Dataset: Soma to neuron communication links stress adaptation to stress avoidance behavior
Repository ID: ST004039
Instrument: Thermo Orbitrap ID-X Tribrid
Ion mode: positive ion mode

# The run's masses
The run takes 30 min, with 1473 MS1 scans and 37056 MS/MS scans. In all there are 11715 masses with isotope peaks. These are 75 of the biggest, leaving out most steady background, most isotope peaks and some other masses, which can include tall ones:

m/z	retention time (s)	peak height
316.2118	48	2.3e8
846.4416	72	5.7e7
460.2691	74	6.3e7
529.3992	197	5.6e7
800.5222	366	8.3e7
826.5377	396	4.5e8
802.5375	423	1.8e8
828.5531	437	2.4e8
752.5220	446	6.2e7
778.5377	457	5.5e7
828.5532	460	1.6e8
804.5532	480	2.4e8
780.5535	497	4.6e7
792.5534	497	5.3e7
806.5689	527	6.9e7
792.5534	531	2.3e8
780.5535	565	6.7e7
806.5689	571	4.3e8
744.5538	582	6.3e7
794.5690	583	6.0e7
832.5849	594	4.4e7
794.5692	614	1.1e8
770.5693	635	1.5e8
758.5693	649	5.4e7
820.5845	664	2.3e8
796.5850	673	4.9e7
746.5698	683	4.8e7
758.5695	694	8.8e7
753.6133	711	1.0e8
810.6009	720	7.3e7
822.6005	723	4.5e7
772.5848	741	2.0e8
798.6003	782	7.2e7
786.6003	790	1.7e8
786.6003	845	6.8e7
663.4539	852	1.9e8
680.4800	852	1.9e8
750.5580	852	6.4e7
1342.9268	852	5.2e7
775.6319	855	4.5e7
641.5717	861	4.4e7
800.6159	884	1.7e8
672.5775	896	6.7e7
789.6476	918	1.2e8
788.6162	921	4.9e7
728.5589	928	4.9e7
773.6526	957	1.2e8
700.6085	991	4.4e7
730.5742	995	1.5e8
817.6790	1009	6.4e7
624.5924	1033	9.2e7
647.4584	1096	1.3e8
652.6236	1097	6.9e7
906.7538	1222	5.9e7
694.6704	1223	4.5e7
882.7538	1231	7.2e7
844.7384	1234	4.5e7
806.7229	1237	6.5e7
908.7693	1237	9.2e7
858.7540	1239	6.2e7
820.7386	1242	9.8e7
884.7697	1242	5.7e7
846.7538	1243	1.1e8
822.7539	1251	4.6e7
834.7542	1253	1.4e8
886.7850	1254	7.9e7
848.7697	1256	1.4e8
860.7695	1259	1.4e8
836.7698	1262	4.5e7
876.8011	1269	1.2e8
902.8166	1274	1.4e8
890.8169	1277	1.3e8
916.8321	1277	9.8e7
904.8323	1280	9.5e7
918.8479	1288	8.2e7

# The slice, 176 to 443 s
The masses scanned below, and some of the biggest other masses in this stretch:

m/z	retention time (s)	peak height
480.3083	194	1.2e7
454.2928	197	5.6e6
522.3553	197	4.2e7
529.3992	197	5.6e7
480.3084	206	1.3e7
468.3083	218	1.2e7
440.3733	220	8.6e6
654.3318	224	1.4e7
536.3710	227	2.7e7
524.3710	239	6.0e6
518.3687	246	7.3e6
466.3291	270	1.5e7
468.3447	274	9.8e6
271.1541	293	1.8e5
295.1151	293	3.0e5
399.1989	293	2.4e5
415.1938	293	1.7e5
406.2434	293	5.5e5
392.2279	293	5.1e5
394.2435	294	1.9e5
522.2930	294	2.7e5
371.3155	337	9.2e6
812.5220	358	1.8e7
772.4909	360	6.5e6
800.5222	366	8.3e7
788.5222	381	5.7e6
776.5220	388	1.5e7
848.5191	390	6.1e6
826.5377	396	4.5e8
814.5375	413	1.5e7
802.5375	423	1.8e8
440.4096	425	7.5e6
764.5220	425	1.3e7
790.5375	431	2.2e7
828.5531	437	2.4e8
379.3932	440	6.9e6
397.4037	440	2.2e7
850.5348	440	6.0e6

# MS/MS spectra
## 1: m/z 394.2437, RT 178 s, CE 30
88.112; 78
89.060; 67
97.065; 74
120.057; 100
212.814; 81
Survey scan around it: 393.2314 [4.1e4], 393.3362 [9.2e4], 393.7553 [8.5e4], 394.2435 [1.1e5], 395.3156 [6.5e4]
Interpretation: Ion formula probably C18H36NO8+. Another ion of the same compound would help confirm this. Estimated probability 0.51. The spectrum may be mixed.
Peak formulas, by exact mass:
- 88.112 C5H14N+
- 89.060 C4H9O2+
- 97.065 C6H9O+
- 120.057 C8H8O+•

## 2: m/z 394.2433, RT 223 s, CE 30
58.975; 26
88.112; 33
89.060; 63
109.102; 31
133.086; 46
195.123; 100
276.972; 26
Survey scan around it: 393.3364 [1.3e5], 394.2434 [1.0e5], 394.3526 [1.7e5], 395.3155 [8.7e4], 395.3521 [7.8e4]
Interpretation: Ion formula probably C18H36NO8+. Another ion of the same compound would help confirm this. Estimated probability 0.64. The spectrum may be mixed.
Peak formulas, by exact mass:
- 88.112 C5H14N+
- 89.060 C4H9O2+
- 133.086 C6H13O3+
- 195.123 C8H19O5+

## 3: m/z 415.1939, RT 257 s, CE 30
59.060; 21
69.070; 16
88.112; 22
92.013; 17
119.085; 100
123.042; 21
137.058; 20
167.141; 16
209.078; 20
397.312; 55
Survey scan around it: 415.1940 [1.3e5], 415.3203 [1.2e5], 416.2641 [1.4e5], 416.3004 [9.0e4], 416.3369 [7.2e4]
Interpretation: By mass alone: 119.085 C9H11+, 88.112 C5H14N+, 69.070 C5H9+, 59.060 C2H7N2+. The spectrum may be mixed.

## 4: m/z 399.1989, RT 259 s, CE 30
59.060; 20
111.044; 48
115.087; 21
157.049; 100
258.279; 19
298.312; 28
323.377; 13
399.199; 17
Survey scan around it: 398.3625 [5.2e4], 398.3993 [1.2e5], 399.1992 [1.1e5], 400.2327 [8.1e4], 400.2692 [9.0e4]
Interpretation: Ion formula probably C18H32NaO8+. Another ion of the same compound would help confirm this. Estimated probability 0.70. The spectrum may be mixed.
Peak formulas, by exact mass:
- 111.044 C6H7O2+
- 157.049 C7H9O4+
- 399.199 C18H32NaO8+ precursor

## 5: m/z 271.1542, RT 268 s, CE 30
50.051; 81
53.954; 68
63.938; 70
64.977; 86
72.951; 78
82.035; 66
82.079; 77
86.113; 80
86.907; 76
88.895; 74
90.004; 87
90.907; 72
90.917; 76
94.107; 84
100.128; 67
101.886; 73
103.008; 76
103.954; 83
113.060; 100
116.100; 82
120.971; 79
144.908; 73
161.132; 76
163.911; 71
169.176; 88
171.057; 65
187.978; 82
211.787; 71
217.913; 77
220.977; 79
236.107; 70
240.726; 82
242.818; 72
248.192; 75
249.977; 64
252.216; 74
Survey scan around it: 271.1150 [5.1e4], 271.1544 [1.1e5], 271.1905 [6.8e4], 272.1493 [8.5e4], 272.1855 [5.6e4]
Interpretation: Ion formula probably C14H23O5+. Another ion of the same compound would help confirm this. Much of the strong signal is not assigned to this ion. The spectrum may be mixed.

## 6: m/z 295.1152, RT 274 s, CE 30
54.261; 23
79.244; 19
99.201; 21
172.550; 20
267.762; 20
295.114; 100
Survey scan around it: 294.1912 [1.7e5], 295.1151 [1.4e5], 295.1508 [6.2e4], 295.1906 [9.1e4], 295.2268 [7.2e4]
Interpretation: The ion is C13H20NaO6+. Another ion of the same compound would help confirm this. The spectrum may be mixed.

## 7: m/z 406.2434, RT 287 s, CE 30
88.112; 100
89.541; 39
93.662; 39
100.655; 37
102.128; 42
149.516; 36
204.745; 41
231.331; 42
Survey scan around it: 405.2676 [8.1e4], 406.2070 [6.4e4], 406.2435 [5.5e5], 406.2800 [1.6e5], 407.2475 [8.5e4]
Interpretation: Ion formula probably C19H36NO8+. This scan alone may not settle the call. Much of the strong signal is not assigned to this ion.

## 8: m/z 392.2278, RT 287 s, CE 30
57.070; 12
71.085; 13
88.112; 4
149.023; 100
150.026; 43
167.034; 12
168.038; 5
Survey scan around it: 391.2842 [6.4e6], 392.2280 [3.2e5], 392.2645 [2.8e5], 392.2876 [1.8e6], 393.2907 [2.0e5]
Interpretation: Ion formula probably C18H34NO8+. This spectrum alone may not be enough to confirm it. Estimated probability 0.67. The spectrum may be mixed.
Peak formulas, by exact mass:
- 57.070 C4H9+
- 71.085 C5H11+
- 149.023 C8H5O3+
- 167.034 C8H7O4+

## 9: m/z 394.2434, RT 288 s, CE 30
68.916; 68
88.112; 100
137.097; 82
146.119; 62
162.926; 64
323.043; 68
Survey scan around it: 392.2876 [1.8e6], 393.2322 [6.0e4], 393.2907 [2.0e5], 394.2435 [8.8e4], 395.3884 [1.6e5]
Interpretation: Ion formula probably C18H36NO8+. Another ion of the same compound would help confirm this. Much of the strong signal is not assigned to this ion. The spectrum may be mixed.

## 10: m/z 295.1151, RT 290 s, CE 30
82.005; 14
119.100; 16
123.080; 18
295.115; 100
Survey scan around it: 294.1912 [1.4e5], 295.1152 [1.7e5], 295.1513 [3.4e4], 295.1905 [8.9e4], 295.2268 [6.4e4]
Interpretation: Ion C13H20NaO6+, likely [M+Na]+ of C13H20O6; structure open. Another ion of the same compound would help confirm this. Estimated probability 0.79. The spectrum may be mixed.
Peak formulas, by exact mass:
- 82.005 C4H2O2+•
- 123.080 C8H11O+
- 295.115 C13H20NaO6+ precursor

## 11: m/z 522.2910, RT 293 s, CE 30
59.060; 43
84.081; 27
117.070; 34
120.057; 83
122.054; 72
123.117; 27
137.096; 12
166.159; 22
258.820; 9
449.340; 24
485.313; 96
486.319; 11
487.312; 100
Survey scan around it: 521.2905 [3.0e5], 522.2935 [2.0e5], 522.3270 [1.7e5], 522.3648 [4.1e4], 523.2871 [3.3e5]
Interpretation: By mass alone: 166.159 C11H20N+, 137.096 C9H13O+, 117.070 C9H9+, 84.081 C5H10N+, 59.060 C2H7N2+. The spectrum may be mixed.

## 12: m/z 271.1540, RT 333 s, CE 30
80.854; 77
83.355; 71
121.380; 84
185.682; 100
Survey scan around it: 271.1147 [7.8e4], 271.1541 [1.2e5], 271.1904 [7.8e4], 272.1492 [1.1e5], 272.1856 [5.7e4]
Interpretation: Ion formula probably C14H23O5+. Another ion of the same compound would help confirm this. Much of the strong signal is not assigned to this ion. The spectrum may be mixed.

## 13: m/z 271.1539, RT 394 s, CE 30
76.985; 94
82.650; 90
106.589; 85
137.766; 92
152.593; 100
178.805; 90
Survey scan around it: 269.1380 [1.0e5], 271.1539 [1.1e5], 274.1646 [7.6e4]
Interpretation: Ion formula probably C14H23O5+. Another ion of the same compound would help confirm this. Much of the strong signal is not assigned to this ion.

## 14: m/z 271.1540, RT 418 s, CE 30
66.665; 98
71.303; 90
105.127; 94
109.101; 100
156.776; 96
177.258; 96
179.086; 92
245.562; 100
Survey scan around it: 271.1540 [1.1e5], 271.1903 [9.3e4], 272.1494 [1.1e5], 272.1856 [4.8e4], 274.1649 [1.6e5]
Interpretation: Ion formula probably C14H23O5+. Another ion of the same compound would help confirm this. Much of the strong signal is not assigned to this ion.

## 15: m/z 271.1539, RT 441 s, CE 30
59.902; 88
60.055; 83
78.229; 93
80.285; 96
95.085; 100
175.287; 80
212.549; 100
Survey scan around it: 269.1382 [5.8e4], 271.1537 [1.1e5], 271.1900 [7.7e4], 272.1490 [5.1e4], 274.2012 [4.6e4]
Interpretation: Ion formula probably C14H23O5+. Another ion of the same compound would help confirm this. Much of the strong signal is not assigned to this ion.

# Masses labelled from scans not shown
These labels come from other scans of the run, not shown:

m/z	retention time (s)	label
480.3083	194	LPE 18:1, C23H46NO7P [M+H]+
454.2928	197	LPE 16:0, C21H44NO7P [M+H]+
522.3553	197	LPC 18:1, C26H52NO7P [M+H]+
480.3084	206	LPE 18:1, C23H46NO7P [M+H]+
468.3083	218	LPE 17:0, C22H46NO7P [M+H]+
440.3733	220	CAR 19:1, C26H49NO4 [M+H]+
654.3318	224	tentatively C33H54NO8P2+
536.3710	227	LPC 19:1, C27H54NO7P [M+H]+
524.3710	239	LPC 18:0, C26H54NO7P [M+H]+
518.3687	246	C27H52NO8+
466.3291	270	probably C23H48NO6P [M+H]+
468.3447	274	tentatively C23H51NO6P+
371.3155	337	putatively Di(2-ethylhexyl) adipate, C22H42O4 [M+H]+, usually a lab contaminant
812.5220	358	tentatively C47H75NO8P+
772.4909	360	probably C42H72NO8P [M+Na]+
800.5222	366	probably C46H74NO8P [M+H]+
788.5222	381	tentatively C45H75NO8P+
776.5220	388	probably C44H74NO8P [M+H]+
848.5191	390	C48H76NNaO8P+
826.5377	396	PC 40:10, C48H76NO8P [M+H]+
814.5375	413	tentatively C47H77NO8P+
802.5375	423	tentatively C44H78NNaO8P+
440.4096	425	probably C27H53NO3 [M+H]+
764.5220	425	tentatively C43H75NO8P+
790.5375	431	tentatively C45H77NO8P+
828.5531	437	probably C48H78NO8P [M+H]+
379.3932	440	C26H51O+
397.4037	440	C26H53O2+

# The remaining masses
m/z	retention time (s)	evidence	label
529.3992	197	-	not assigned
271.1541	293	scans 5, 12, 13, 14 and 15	tentatively C14H23O5+ (the spectrum may be mixed)
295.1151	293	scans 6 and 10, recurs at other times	probably C13H20O6 [M+Na]+ (the spectrum may be mixed) (perhaps background, or a peak's tail)
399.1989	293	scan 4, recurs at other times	tentatively C18H32NaO8+ (the spectrum may be mixed) (perhaps background, or a peak's tail)
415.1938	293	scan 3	not assigned
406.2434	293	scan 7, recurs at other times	tentatively C19H36NO8+ (the spectrum may be mixed) (perhaps background, or a peak's tail)
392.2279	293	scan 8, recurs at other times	tentatively C18H34NO8+ (the spectrum may be mixed) (perhaps background, or a peak's tail)
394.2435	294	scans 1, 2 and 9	tentatively C18H36NO8+ (the spectrum may be mixed)
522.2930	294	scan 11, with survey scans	probably an isotope peak of 521.2907
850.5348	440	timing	probably [M+Na]+ of the molecule that gives 828.5531 (C48H78NO8P)

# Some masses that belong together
- At 437 s, 2 masses probably come from one molecule, C48H78NO8P: 828.5531 [M+H]+ and 850.5348 [M+Na]+.